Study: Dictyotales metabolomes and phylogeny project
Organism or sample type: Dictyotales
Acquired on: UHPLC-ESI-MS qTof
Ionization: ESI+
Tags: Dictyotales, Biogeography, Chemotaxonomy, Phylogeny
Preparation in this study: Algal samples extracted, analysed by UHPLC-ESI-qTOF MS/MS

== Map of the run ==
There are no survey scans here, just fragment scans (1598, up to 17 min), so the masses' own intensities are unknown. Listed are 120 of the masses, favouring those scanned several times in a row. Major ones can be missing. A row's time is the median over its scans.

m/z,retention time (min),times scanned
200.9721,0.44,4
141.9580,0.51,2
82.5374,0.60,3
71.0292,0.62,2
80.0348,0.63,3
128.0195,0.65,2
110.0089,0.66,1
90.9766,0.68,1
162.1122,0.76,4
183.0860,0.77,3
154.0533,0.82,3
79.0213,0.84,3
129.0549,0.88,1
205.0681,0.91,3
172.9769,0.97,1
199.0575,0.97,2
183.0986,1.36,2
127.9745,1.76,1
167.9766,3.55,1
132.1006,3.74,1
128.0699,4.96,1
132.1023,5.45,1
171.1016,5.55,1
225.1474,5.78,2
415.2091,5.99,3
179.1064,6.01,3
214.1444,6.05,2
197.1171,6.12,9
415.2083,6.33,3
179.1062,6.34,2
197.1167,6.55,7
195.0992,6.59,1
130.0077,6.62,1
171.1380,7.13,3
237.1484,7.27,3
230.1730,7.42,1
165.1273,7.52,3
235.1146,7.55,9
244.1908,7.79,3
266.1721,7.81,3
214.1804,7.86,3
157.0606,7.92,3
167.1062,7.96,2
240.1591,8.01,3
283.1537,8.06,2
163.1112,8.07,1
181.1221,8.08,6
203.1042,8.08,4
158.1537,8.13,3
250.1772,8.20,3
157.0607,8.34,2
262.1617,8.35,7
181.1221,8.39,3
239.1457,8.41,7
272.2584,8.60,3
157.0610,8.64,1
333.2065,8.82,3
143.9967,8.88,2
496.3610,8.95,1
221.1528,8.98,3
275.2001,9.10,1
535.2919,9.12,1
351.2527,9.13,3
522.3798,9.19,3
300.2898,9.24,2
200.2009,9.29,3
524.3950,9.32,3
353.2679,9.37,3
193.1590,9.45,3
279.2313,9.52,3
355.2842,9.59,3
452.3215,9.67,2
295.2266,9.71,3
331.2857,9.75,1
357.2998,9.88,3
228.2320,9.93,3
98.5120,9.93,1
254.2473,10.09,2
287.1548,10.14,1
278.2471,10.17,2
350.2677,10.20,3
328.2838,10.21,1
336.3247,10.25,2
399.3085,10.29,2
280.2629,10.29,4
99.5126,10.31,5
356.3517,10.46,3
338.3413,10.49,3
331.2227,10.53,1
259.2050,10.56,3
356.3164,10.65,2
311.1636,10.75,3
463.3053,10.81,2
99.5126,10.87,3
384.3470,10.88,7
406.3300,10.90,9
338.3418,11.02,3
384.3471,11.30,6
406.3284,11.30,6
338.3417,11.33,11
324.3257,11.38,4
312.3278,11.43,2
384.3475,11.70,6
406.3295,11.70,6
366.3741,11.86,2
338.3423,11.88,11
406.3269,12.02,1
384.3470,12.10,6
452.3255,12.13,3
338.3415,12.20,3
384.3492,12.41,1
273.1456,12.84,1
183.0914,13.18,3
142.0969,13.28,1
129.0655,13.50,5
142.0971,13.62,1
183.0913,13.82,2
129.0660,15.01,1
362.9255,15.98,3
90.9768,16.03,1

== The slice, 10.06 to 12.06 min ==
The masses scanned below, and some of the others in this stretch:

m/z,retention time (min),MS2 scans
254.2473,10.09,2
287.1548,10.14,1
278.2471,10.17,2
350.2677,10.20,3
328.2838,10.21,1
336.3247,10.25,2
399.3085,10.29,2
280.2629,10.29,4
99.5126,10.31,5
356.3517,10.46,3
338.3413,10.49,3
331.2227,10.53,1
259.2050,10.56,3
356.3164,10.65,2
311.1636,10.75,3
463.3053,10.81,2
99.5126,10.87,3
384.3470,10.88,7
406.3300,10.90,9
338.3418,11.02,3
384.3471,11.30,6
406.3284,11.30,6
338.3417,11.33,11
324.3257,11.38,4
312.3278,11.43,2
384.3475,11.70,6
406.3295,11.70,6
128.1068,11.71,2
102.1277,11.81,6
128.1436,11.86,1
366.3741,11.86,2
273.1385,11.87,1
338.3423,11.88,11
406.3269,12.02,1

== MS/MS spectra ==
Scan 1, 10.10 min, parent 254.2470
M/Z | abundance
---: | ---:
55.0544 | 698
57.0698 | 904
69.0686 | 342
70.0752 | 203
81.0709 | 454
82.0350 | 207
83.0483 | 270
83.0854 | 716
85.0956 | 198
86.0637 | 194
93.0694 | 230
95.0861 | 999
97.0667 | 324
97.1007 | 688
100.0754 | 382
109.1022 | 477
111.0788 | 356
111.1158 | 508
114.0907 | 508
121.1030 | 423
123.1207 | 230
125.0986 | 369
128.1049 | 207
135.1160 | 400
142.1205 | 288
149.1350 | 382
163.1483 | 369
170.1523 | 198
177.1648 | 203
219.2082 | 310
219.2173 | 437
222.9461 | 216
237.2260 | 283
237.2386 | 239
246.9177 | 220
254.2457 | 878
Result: Tentative formulas, best first: C16H32NO+ 0.84. Under C16H32NO+: fragments: 177.1648 C13H21+, 135.1160 C10H15+, 114.0907 C6H12NO+, 100.0754 C5H10NO+, 97.1007 C7H13+, 95.0861 C7H11+, 93.0694 C7H9+, 83.0854 C6H11+, 83.0483 C5H7O+, 81.0709 C6H9+, 57.0698 C4H9+, 55.0544 C4H7+.

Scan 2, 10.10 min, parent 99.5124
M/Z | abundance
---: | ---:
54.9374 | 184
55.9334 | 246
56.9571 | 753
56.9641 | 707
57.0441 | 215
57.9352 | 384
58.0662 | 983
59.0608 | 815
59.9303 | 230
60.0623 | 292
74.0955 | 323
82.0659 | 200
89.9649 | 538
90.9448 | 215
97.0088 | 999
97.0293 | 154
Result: No confident match or formula.

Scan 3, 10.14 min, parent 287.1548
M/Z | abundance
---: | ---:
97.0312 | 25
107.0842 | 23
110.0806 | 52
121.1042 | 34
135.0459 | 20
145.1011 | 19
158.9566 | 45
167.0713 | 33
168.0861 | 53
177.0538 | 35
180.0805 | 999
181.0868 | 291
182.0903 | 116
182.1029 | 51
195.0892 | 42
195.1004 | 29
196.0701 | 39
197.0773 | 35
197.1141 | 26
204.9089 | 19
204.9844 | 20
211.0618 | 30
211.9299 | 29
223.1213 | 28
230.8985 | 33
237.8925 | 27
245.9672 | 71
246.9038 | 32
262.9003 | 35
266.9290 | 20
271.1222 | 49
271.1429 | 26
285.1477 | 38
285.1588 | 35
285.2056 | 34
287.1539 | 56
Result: Tentative composition C20H19N2+. This scan alone may not settle the call.
Assigned peaks:
  271.1222 C19H15N2+
  180.0805 C13H10N+

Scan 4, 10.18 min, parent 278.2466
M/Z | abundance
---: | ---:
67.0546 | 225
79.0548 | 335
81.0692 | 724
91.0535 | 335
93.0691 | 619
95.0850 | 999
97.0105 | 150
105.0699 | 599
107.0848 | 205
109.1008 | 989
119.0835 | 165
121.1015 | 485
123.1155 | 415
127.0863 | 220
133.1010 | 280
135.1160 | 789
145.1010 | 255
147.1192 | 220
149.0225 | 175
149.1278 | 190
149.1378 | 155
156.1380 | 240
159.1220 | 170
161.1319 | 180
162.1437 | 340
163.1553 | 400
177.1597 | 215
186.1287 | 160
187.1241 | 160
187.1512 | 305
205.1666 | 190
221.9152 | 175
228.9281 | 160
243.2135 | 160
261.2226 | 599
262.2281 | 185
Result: A weak lead: FA 18:3 amide, C18H31NO, [M+H]+.
Assigned peaks:
  261.2226 C18H29O+
  161.1319 C12H17+
  156.1380 C9H18NO+
  145.1010 C11H13+
  135.1160 C10H15+
  133.1010 C10H13+
  121.1015 C9H13+
  109.1008 C8H13+
  107.0848 C8H11+
  105.0699 C8H9+
  95.0850 C7H11+
  93.0691 C7H9+
  91.0535 C7H7+
  81.0692 C6H9+
  79.0548 C6H7+
  67.0546 C5H7+

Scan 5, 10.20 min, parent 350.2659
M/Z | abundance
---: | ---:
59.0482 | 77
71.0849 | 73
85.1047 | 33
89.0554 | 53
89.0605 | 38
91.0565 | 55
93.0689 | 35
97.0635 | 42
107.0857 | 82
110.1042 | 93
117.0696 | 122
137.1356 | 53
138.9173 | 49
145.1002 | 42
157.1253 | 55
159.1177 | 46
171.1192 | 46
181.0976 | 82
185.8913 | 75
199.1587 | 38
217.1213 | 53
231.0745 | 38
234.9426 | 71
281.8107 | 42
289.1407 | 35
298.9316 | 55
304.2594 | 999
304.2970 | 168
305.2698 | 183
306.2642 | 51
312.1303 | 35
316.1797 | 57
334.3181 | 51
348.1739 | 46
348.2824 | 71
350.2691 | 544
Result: Ion formula C21H36NO3+; adduct and structure open. This scan alone may not settle the call.

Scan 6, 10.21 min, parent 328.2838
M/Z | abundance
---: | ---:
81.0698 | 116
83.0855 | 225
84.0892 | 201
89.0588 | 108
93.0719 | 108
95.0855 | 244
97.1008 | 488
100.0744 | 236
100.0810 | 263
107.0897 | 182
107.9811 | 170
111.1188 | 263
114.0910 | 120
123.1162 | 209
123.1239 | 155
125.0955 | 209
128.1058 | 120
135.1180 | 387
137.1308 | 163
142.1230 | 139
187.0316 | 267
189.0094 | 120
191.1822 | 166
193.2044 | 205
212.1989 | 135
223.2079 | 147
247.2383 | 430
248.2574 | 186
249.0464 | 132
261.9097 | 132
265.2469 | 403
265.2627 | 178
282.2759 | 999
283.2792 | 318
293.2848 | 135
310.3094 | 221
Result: Ion formula C19H38NO3+; adduct and structure open.

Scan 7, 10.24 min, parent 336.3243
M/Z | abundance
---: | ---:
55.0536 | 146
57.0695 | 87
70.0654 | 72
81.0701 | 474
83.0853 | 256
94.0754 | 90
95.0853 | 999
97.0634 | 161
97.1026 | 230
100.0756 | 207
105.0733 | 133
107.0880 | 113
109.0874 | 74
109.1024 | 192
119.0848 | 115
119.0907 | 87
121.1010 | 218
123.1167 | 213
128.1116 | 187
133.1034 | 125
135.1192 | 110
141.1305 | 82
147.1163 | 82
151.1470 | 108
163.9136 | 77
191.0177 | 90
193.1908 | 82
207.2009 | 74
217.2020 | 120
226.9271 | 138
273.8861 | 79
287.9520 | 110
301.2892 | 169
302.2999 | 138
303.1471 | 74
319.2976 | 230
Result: A weak lead: FA 22:2 amide, C22H41NO, [M+H]+.
Assigned peaks:
  319.2976 C22H39O+
  301.2892 C22H37+
  147.1163 C11H15+
  123.1167 C9H15+
  121.1010 C9H13+
  119.0848 C9H11+
  100.0756 C5H10NO+
  95.0853 C7H11+
  83.0853 C6H11+
  81.0701 C6H9+
  70.0654 C4H8N+
  57.0695 C4H9+
  55.0536 C4H7+

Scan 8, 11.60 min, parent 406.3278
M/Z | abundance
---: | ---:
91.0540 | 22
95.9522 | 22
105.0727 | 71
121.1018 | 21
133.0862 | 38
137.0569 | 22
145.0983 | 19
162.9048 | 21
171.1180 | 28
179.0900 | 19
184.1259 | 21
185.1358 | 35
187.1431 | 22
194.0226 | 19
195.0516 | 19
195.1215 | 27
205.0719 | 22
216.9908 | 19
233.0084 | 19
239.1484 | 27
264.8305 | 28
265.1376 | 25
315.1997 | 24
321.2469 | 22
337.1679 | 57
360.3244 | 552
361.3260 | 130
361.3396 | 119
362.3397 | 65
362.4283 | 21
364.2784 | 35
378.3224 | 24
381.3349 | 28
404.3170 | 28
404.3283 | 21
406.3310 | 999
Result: Tentative composition C23H45NNaO3+.
Assigned peaks:
  406.3310 C23H45NNaO3+ (precursor)
  362.3397 C22H45NNaO+
  360.3244 C22H43NNaO+
  137.0569 C6H10NaO2+
  91.0540 C7H7+

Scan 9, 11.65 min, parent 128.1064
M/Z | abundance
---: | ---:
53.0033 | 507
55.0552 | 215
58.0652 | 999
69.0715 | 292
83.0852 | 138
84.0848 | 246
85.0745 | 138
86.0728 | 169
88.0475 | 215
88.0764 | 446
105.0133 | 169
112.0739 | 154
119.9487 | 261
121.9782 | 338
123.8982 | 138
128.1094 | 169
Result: Tentative composition C7H14NO+.

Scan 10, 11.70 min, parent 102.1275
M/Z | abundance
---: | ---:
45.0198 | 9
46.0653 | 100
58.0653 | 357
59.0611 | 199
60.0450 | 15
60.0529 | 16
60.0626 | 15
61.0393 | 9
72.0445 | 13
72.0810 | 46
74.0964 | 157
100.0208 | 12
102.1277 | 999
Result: [M+H]+ of C6H15N, probably Triethylamine, CCN(CC)CC. Likely class: Organonitrogen compounds.
Assigned peaks:
  102.1277 C6H16N+ (precursor)
  74.0964 C4H12N+
  72.0810 C4H10N+
  58.0653 C3H8N+
  46.0653 C2H8N+
Candidates for C6H15N [M+H]+, with the chance of each:
  82% Triethylamine, CCN(CC)CC
  18% something else

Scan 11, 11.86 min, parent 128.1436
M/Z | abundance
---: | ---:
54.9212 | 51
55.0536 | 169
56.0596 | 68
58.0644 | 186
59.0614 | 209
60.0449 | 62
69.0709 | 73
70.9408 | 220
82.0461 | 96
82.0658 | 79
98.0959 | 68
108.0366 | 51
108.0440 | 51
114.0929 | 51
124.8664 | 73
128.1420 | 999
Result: Tentative composition C8H18N+.

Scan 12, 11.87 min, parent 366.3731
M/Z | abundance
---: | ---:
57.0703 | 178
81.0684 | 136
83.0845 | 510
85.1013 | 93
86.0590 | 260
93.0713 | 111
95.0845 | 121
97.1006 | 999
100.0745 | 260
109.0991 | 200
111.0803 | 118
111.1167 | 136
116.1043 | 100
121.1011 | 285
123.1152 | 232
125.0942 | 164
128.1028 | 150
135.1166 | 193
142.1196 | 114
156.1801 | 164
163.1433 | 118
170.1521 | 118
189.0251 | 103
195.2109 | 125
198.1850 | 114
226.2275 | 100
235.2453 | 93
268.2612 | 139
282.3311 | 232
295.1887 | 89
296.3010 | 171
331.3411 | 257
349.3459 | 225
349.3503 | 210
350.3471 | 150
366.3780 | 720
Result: Losses from the precursor: NH3 to 349.3459. By mass alone: 163.1433 C7H19N2O2+, 135.1166 C10H15+, 121.1011 C9H13+, 111.1167 C8H15+, 97.1006 C7H13+, 85.1013 C6H13+, 57.0703 C4H9+.

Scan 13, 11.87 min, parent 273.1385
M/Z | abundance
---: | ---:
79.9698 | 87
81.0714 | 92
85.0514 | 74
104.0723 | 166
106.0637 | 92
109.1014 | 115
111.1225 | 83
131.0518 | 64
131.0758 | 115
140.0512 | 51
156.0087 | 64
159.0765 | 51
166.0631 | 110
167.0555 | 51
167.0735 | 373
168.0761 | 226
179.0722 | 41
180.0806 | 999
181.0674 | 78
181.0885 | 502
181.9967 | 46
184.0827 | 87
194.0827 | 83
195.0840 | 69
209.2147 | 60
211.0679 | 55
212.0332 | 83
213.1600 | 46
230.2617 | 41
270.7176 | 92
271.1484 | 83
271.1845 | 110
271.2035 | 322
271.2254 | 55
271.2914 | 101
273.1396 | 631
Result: C19H17N2+; most likely C19H16N2 as [M+H]+. No structure assigned.
Assigned peaks:
  273.1396 C19H17N2+ (precursor)
  181.0885 C13H11N+•
  180.0806 C13H10N+
  167.0735 C12H9N+•

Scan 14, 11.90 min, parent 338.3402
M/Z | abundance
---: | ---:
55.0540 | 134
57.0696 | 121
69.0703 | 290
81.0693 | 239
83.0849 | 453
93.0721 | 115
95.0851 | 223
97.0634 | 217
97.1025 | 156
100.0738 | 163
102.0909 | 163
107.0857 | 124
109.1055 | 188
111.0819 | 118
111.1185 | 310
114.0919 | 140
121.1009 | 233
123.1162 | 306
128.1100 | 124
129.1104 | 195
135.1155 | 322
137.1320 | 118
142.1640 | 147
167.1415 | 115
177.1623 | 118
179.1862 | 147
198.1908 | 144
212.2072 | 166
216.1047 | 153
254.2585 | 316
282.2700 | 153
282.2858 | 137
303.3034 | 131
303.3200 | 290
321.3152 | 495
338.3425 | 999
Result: Ion formula C22H44NO+; adduct and structure open.

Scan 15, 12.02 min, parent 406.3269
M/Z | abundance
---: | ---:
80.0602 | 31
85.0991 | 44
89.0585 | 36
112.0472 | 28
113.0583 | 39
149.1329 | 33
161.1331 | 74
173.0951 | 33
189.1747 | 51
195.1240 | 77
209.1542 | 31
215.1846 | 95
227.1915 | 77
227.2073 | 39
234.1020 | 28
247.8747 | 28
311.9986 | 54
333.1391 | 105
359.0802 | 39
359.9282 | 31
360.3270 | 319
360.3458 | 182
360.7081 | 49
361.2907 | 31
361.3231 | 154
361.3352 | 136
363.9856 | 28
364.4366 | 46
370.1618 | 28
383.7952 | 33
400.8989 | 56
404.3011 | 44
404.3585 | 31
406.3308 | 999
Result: Ion formula C23H45NNaO3+; adduct and structure open. Another ion of the same compound would help confirm this.

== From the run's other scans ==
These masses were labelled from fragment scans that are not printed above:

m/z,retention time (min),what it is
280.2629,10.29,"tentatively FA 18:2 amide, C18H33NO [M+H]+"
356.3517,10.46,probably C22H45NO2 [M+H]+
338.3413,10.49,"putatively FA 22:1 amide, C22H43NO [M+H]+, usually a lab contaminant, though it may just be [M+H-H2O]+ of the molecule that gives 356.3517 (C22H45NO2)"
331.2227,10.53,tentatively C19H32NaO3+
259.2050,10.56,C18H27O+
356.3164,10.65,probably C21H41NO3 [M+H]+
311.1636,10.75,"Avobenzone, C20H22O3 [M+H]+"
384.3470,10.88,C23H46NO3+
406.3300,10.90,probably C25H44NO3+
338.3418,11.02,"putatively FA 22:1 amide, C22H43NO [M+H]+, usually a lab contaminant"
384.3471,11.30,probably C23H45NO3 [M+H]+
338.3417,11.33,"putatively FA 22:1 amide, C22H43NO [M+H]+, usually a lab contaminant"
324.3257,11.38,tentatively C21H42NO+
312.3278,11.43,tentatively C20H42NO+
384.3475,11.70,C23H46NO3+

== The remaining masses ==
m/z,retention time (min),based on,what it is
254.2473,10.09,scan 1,unlabelled
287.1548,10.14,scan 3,tentatively C20H19N2+
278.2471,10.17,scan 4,"tentatively FA 18:3 amide, C18H31NO [M+H]+"
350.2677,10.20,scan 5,probably C21H36NO3+
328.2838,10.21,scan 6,probably C19H38NO3+
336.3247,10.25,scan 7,"tentatively FA 22:2 amide, C22H41NO [M+H]+, usually a lab contaminant"
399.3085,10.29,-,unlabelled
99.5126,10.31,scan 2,unlabelled
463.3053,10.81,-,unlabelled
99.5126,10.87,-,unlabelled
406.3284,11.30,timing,probably [M+Na]+ of the molecule that gives 384.3471 (C23H45NO3)
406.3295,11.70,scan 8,tentatively C23H45NNaO3+
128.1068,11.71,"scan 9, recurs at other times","tentatively C7H14NO+ (perhaps background, or a peak's tail)"
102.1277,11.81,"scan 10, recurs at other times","likely Triethylamine, C6H15N [M+H]+, usually a lab contaminant (perhaps background, or a peak's tail)"
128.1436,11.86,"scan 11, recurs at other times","tentatively C8H18N+ (perhaps background, or a peak's tail)"
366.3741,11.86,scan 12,unlabelled
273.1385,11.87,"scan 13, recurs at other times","probably C19H16N2 [M+H]+ (perhaps background, or a peak's tail)"
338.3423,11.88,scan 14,probably C22H44NO+
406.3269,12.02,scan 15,probably C23H45NNaO3+

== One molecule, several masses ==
- At 11.30 min, 2 masses probably come from one molecule, C23H45NO3: 384.3471 [M+H]+ and 406.3284 [M+Na]+.